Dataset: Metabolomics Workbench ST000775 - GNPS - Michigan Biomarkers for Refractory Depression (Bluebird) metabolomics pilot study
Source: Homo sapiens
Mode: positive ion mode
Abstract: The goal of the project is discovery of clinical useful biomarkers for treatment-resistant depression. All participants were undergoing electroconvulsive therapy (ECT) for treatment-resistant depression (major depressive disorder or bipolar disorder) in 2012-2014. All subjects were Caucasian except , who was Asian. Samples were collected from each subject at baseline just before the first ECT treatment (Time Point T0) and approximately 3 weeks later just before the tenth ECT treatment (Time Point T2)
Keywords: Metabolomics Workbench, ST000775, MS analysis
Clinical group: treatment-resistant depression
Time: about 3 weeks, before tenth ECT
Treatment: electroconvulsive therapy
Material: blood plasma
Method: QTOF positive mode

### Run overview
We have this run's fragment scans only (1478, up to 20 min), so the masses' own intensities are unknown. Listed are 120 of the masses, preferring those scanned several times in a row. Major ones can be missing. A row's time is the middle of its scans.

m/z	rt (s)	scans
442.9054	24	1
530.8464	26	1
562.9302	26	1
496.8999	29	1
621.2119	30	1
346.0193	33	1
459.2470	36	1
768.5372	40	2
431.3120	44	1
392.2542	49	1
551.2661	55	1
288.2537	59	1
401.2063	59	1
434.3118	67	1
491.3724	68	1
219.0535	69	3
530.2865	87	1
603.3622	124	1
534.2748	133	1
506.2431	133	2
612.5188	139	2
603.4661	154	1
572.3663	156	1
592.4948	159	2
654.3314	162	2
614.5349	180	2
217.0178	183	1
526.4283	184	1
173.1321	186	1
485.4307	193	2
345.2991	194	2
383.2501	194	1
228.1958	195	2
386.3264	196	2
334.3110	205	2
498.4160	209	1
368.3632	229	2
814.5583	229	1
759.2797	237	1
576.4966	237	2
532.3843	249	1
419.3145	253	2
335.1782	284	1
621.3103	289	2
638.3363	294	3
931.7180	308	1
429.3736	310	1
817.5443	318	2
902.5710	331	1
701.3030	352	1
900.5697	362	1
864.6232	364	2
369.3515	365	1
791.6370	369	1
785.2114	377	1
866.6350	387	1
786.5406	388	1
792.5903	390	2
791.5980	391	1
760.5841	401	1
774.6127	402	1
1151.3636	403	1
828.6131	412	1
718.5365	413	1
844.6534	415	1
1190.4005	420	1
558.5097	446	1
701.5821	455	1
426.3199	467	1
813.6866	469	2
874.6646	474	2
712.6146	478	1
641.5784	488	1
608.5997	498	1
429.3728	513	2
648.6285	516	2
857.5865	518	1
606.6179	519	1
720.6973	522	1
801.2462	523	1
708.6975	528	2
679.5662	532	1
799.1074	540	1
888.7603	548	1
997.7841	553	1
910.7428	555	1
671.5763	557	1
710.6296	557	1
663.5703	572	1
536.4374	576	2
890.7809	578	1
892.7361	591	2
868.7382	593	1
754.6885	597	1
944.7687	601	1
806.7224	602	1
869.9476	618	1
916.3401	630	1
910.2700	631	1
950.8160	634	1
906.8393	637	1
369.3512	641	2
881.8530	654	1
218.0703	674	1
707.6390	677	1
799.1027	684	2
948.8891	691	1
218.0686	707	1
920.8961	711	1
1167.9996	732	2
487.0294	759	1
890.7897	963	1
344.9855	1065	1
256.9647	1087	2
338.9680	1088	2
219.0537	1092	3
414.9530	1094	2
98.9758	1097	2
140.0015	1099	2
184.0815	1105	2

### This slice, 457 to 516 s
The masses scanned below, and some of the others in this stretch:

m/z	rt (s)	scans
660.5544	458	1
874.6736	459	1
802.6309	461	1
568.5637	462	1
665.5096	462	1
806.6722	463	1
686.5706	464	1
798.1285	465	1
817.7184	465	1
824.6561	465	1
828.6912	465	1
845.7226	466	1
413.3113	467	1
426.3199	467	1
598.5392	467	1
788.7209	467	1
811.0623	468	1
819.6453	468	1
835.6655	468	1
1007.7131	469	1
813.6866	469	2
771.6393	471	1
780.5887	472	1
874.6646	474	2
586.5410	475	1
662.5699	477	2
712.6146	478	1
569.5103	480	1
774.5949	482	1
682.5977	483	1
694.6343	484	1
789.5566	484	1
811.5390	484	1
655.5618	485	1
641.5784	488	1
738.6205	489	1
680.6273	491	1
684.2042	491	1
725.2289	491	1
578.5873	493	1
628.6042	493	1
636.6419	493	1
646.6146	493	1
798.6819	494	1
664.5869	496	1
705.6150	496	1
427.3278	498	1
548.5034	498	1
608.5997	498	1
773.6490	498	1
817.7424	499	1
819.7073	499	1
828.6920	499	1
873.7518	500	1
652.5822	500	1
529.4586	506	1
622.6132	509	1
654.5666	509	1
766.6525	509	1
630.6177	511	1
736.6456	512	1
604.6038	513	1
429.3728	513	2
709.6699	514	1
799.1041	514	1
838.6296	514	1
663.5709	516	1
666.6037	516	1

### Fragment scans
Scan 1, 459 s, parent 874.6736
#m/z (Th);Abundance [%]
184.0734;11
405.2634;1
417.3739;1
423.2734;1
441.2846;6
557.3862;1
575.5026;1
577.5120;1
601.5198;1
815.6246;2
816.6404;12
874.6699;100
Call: Ion formula probably C52H93NO7P+. A better scan would help confirm this. Confidence 0.51.
Peak formulas, by exact mass: m/z 184.0734 C5H15NO4P+; m/z 417.3739 C28H49O2+; m/z 575.5026 C37H67O4+; m/z 601.5198 C39H69O4+; m/z 815.6246 C49H86NO6P+•; m/z 816.6404 C50H89O6P+•; m/z 874.6699 precursor

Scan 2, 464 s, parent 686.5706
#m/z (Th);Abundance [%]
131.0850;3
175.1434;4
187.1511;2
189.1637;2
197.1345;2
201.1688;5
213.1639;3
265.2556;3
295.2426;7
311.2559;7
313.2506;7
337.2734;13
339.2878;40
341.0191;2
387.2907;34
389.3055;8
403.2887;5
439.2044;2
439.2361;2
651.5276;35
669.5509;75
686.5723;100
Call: Ion C43H76NO5+, likely [M+NH4]+ of C43H72O5; structure open. Confidence 0.97. Likely class: Glycerolipids.
Peak formulas, by exact mass: m/z 213.1639 C16H21+; m/z 295.2426 C22H31+; m/z 337.2734 C21H37O3+; m/z 339.2878 C21H39O3+; m/z 387.2907 C25H39O3+; m/z 389.3055 C25H41O3+; m/z 669.5509 C43H73O5+ loss of NH3; m/z 686.5723 precursor

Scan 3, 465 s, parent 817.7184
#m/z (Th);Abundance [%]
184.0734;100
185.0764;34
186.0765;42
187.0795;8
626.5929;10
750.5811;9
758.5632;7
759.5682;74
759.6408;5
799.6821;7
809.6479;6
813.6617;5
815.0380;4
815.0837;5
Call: Fragments are those of a sphingomyelin. Mass fits SM 42:0;O2, C47H97N2O6P, as [M+H]+.
Peak formulas, by exact mass: m/z 184.0734 C5H15NO4P+; m/z 759.6408 C43H88N2O6P+ loss of C4H10

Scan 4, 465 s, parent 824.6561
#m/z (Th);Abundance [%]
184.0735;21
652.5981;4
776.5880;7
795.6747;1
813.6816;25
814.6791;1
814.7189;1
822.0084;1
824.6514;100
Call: [M+H]+ of PC O-40:4, C48H90NO7P (rule-based lipid annotation).
Peak formulas, by exact mass: m/z 184.0735 C5H15NO4P+; m/z 824.6514 precursor

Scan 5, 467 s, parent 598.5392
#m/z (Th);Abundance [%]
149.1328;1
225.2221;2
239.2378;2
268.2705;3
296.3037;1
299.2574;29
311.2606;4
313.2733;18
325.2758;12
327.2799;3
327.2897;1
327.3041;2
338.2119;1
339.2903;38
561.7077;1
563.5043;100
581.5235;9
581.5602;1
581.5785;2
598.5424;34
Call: Level 3: DG 33:1 | C36H68O5 | [M+NH4]+.
Peak formulas, by exact mass: m/z 299.2574 C18H35O3+; m/z 313.2733 C19H37O3+; m/z 325.2758 C20H37O3+; m/z 339.2903 C21H39O3+; m/z 563.5043 C36H67O4+ loss of H2O + NH3; m/z 598.5424 precursor

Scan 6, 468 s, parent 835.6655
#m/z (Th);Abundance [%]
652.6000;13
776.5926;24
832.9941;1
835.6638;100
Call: [M+Na]+ of SM 42:2;O2, C47H93N2O6P. Confidence 0.99.
Peak formulas, by exact mass: m/z 776.5926 C44H84NNaO6P+ loss of C3H9N; m/z 835.6638 precursor

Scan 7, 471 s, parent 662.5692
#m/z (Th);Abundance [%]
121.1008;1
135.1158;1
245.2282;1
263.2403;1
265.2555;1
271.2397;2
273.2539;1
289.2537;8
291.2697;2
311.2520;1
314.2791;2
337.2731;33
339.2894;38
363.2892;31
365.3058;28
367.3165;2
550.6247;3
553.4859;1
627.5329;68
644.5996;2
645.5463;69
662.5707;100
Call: Level 3: DG 38:4 | C41H72O5 | [M+NH4]+. Sum composition; the individual chains are not resolved.
Peak formulas, by exact mass: m/z 289.2537 C20H33O+; m/z 337.2731 C21H37O3+; m/z 339.2894 C21H39O3+; m/z 363.2892 C23H39O3+; m/z 365.3058 C23H41O3+; m/z 627.5329 C41H71O4+ loss of H2O + NH3; m/z 645.5463 C41H73O5+ loss of NH3; m/z 662.5707 precursor

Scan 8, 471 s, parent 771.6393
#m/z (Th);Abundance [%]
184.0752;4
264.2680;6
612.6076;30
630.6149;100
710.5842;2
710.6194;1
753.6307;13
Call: Ion C44H88N2O6P+, likely [M+H]+ of C44H87N2O6P; structure open. Confidence 0.97. Likely class: Organic phosphoric acids and derivatives.
Peak formulas, by exact mass: m/z 184.0752 C12H10NO+; m/z 264.2680 C18H34N+; m/z 612.6076 C42H78NO+; m/z 753.6307 C44H86N2O5P+ loss of H2O

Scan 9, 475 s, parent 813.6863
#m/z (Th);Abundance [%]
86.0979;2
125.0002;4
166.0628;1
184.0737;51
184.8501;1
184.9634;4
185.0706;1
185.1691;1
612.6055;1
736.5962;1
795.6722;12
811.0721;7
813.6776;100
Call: Comes out with scan 6, and the two masses fit one molecule, C47H93N2O6P, as [M+Na]+ there and [M+H]+ here. Lipid: SM 42:2;O2 (C47H93N2O6P, [M+H]+). Only the total of carbons and double bonds is known.
Peak formulas, by exact mass: m/z 125.0002 C2H6O4P+; m/z 184.0737 C5H15NO4P+; m/z 795.6722 C47H92N2O5P+ loss of H2O; m/z 813.6776 precursor

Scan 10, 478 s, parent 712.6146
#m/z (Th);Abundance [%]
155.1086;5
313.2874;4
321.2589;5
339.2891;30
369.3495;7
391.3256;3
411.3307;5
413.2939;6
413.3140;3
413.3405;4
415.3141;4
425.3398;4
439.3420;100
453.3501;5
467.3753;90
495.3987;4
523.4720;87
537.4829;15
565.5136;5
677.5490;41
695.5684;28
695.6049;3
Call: Ion formula probably C42H82NO7+.
Peak formulas, by exact mass: m/z 313.2874 C23H37+; m/z 321.2589 C24H33+; m/z 339.2891 C21H39O3+; m/z 439.3420 C26H47O5+; m/z 467.3753 C28H51O5+; m/z 523.4720 C33H63O4+ loss of C9H19NO3

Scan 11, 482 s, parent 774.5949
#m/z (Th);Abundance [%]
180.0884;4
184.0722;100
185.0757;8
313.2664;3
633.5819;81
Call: Ion formula probably C43H85NO8P+. Confidence 0.81.
Peak formulas, by exact mass: m/z 633.5819 C41H77O4+ loss of C2H8NO4P

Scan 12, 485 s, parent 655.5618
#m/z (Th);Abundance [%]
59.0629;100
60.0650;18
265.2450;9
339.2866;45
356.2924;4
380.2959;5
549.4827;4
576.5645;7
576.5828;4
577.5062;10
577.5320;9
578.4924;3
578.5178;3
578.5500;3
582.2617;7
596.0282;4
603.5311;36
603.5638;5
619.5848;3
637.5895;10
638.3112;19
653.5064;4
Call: Ion formula probably C38H75N2O6+. This spectrum alone may not be enough to confirm it.

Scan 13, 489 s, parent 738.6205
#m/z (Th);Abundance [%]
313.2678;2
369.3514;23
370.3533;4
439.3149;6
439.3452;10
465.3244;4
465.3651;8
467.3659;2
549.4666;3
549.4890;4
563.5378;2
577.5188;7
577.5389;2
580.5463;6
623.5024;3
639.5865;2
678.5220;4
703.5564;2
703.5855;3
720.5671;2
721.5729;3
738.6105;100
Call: Ion formula probably C44H84NO7+. A better scan would help confirm this. Confidence 0.80.
Peak formulas, by exact mass: m/z 369.3514 C27H45+; m/z 439.3452 C26H47O5+; m/z 549.4890 C35H65O4+ loss of C9H19NO3; m/z 563.5378 C37H71O3+ loss of C7H13NO4; m/z 577.5188 C37H69O4+ loss of C7H15NO3; m/z 577.5389 C41H69O+; m/z 703.5855 C44H79O6+ loss of H2O + NH3

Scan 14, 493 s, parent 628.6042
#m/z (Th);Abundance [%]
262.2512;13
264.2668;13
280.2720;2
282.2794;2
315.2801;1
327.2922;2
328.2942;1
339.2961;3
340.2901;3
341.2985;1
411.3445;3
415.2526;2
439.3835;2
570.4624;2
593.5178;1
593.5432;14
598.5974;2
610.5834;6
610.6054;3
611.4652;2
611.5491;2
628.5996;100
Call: Ion formula probably C42H78NO2+. A better scan would help confirm this.

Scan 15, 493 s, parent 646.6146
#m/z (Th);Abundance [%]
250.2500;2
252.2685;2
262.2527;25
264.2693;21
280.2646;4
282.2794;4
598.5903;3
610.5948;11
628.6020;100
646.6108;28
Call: Composition C42H80NO3+; not identified further. Confidence 0.99. Likely class: Sphingolipids.
Peak formulas, by exact mass: m/z 262.2527 C18H32N+; m/z 264.2693 C18H34N+; m/z 610.5948 C42H76NO+ loss of 2 H2O; m/z 628.6020 C42H78NO2+ loss of H2O; m/z 646.6108 precursor

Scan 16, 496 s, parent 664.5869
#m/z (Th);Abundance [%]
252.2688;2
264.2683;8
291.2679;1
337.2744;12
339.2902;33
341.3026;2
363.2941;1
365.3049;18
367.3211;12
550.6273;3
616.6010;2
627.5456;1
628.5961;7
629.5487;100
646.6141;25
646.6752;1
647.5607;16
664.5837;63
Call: diacylglycerol; DG 38:3; C41H74O5; [M+NH4]+.
Peak formulas, by exact mass: m/z 264.2683 C18H34N+; m/z 337.2744 C21H37O3+; m/z 339.2902 C21H39O3+; m/z 365.3049 C23H41O3+; m/z 367.3211 C23H43O3+; m/z 629.5487 C41H73O4+ loss of H2O + NH3; m/z 647.5607 C41H75O5+ loss of NH3; m/z 664.5837 precursor

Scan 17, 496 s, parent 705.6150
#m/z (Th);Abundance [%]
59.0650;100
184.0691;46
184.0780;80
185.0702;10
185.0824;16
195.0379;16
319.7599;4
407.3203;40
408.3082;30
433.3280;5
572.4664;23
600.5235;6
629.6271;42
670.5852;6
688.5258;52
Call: Composition C43H81N2O5+; not identified further. Another ion of the same compound would help confirm this.

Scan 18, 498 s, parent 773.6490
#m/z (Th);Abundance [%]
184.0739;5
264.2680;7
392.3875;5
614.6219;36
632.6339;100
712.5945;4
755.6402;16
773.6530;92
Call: Composition C44H90N2O6P+; not identified further. Confidence 1.00. Likely class: Organic phosphoric acids and derivatives.
Peak formulas, by exact mass: m/z 184.0739 C5H15NO4P+; m/z 264.2680 C18H34N+; m/z 392.3875 C26H50NO+; m/z 614.6219 C42H80NO+; m/z 632.6339 C42H82NO2+ loss of C2H8NO4P; m/z 755.6402 C44H88N2O5P+ loss of H2O; m/z 773.6530 precursor

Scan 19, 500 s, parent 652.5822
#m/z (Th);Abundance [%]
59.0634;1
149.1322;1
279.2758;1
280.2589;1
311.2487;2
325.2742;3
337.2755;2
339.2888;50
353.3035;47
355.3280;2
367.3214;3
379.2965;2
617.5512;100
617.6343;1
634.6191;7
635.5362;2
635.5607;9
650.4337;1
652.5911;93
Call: Ion C40H78NO5+, likely [M+NH4]+ of C40H74O5; structure open. Confidence 0.98. Likely class: Glycerolipids.
Peak formulas, by exact mass: m/z 339.2888 C21H39O3+; m/z 353.3035 C22H41O3+; m/z 617.5512 C40H73O4+ loss of H2O + NH3; m/z 635.5607 C40H75O5+ loss of NH3; m/z 652.5911 precursor

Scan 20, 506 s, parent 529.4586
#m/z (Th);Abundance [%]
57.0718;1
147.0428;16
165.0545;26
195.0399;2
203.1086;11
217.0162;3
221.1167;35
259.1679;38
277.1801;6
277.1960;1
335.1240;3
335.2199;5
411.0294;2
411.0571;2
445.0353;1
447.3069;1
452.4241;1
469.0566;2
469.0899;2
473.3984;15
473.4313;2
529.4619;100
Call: Tentatively CCCCCCCCCCCCCCCCCCOC(=O)C=Cc1cc(C(C)(C)C)c(O)c(C(C)(C)C)c1 or a related isomer (C35H60O3, [M+H]+). Confidence 0.66.
Peak formulas, by exact mass: m/z 165.0545 C9H9O3+; m/z 221.1167 C13H17O3+; m/z 259.1679 C17H23O2+; m/z 277.1801 C17H25O3+; m/z 473.3984 C31H53O3+ loss of C4H8; m/z 529.4619 precursor

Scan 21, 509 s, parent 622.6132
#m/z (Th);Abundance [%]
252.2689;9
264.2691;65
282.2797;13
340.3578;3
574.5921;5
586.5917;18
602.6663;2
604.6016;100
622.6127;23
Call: Cer 18:1;O2/22:0, C40H79NO3, [M+H]+; ceramide by its class-specific fragments.
Peak formulas, by exact mass: m/z 252.2689 C17H34N+; m/z 264.2691 C18H34N+; m/z 282.2797 C18H36NO+; m/z 574.5921 C39H76NO+ loss of CH4O2; m/z 586.5917 C40H76NO+ loss of 2 H2O; m/z 604.6016 C40H78NO2+ loss of H2O; m/z 622.6127 precursor

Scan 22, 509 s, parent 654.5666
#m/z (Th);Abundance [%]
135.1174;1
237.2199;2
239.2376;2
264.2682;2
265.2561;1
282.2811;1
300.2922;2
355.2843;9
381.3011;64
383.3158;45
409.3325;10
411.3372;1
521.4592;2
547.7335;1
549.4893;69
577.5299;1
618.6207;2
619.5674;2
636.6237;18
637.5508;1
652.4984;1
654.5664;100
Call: triacylglycerol; TG 36:1; C39H72O6; [M+NH4]+.
Peak formulas, by exact mass: m/z 355.2843 C21H39O4+; m/z 381.3011 C23H41O4+; m/z 383.3158 C23H43O4+; m/z 409.3325 C25H45O4+; m/z 549.4893 C35H65O4+ loss of C4H11NO2; m/z 654.5664 precursor

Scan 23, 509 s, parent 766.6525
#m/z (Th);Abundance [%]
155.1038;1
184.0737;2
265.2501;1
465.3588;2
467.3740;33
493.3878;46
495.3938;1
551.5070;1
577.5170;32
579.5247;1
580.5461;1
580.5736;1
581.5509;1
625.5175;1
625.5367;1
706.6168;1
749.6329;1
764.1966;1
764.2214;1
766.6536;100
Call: Ion formula probably C46H88NO7+.
Peak formulas, by exact mass: m/z 465.3588 C28H49O5+; m/z 467.3740 C28H51O5+; m/z 493.3878 C30H53O5+; m/z 577.5170 C37H69O4+ loss of C9H19NO3; m/z 766.6536 precursor

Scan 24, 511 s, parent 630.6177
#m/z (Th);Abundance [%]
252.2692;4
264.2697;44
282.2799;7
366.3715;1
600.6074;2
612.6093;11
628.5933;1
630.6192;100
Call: Composition C42H80NO2+; not identified further. Confidence 1.00. Likely class: Sphingolipids.
Peak formulas, by exact mass: m/z 252.2692 C17H34N+; m/z 264.2697 C18H34N+; m/z 282.2799 C18H36NO+; m/z 612.6093 C42H78NO+ loss of H2O; m/z 630.6192 precursor

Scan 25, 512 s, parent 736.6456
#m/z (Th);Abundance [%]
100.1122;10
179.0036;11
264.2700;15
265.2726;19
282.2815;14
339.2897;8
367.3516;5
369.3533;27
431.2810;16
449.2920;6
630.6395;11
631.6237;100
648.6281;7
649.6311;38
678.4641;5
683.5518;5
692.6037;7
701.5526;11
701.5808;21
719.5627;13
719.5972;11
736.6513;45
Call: Ion formula probably C45H86NO6+. Confidence 0.54.
Peak formulas, by exact mass: m/z 264.2700 C18H34N+; m/z 282.2815 C18H36NO+; m/z 339.2897 C21H39O3+; m/z 369.3533 C27H45+; m/z 648.6281 C42H82NO3+ loss of C3H4O3; m/z 736.6513 precursor

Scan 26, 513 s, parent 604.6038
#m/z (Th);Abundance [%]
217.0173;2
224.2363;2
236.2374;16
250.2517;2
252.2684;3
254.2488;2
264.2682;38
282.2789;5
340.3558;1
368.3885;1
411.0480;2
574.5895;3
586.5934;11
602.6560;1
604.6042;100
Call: Appears at about the same time as scan 21, and the two masses fit one molecule, C40H79NO3, as [M+H]+ there and [M+H-H2O]+ here. The ion is then C40H78NO2+.
Peak formulas, by exact mass: m/z 224.2363 C15H30N+; m/z 236.2374 C16H30N+; m/z 250.2517 C17H32N+; m/z 252.2684 C17H34N+; m/z 254.2488 C16H32NO+; m/z 264.2682 C18H34N+; m/z 282.2789 C18H36NO+; m/z 574.5895 C39H76NO+ loss of CH2O; m/z 586.5934 C40H76NO+ loss of H2O; m/z 604.6042 precursor

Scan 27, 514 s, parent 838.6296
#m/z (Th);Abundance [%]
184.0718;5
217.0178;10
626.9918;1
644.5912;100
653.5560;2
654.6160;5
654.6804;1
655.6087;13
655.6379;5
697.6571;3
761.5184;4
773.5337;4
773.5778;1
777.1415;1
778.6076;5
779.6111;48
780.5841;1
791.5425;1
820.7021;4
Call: Probably PC 38:1, C46H90NO8P, as [M+Na]+. Another ion of the same compound would help confirm this. Confidence 0.86.
Peak formulas, by exact mass: m/z 778.6076 C44H86NNaO6P+ loss of C2H4O2

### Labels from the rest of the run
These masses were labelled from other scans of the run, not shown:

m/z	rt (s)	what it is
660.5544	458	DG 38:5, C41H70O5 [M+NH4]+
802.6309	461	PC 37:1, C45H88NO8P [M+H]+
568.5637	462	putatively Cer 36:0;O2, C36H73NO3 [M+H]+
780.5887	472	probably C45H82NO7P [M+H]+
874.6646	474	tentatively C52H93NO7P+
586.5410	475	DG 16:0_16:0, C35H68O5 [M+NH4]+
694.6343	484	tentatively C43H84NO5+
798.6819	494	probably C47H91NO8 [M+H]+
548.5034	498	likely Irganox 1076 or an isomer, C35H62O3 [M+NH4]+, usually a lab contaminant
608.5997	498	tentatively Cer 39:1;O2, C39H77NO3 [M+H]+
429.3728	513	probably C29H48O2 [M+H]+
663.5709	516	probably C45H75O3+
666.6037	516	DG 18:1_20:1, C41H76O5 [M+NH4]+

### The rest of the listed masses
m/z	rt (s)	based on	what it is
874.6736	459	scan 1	tentatively C52H93NO7P+
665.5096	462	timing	probably [M+Na]+ of the molecule that gives 660.5544 (DG 38:5)
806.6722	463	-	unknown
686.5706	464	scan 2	probably C43H72O5 [M+NH4]+
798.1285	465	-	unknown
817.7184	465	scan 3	SM 42:0;O2, C47H97N2O6P [M+H]+
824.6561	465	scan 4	PC O-40:4, C48H90NO7P [M+H]+
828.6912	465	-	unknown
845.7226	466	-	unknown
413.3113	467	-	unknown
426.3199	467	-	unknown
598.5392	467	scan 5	DG 33:1, C36H68O5 [M+NH4]+
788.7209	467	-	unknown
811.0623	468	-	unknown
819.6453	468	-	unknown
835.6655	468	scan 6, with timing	probably [M+Na]+ of the molecule that gives 813.6866 (SM 42:2;O2)
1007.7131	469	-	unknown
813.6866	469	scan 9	SM 42:2;O2, C47H93N2O6P [M+H]+
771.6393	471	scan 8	probably C44H87N2O6P [M+H]+
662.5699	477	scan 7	DG 38:4, C41H72O5 [M+NH4]+
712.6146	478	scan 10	tentatively C42H82NO7+
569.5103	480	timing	probably [M+H]+ of the molecule that gives 586.5410 (DG 16:0_16:0)
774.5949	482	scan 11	tentatively C43H85NO8P+
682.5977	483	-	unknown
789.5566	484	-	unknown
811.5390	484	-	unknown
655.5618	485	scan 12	tentatively C38H75N2O6+
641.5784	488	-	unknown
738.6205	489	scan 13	tentatively C44H84NO7+
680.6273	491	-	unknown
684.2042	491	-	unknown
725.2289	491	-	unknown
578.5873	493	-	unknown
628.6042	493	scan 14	tentatively C42H78NO2+
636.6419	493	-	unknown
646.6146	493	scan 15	C42H80NO3+
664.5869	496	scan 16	DG 38:3, C41H74O5 [M+NH4]+
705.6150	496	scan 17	probably C43H81N2O5+
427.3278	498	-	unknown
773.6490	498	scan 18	C44H90N2O6P+
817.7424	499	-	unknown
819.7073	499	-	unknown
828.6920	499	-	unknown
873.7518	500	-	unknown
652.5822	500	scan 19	probably C40H74O5 [M+NH4]+
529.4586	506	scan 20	tentatively CCCCCCCCCCCCCCCCCCOC(=O)C=Cc1cc(C(C)(C)C)c(O)c(C(C)(C)C)c1 or an isomer, C35H60O3 [M+H]+, usually a lab contaminant
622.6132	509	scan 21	Cer 18:1;O2/22:0, C40H79NO3 [M+H]+
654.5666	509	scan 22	TG 36:1, C39H72O6 [M+NH4]+
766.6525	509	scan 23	tentatively C46H88NO7+
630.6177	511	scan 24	C42H80NO2+
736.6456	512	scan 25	tentatively C45H86NO6+
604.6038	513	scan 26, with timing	probably [M+H-H2O]+ of the molecule that gives 622.6132 (Cer 18:1;O2/22:0)
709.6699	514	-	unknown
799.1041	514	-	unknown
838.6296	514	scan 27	likely PC 38:1, C46H90NO8P [M+Na]+

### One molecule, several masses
- At 458 s, 2 masses probably come from one molecule, DG 38:5 (C41H70O5): 660.5544 [M+NH4]+ and 665.5096 [M+Na]+.
- At 469 s, 2 masses probably come from one molecule, SM 42:2;O2 (C47H93N2O6P): 813.6866 [M+H]+ and 835.6655 [M+Na]+.
- At 475 s, 2 masses probably come from one molecule, DG 16:0_16:0 (C35H68O5): 586.5410 [M+NH4]+ and 569.5103 [M+H]+.
- At 509 s, 2 masses probably come from one molecule, Cer 18:1;O2/22:0 (C40H79NO3): 622.6132 [M+H]+ and 604.6038 [M+H-H2O]+.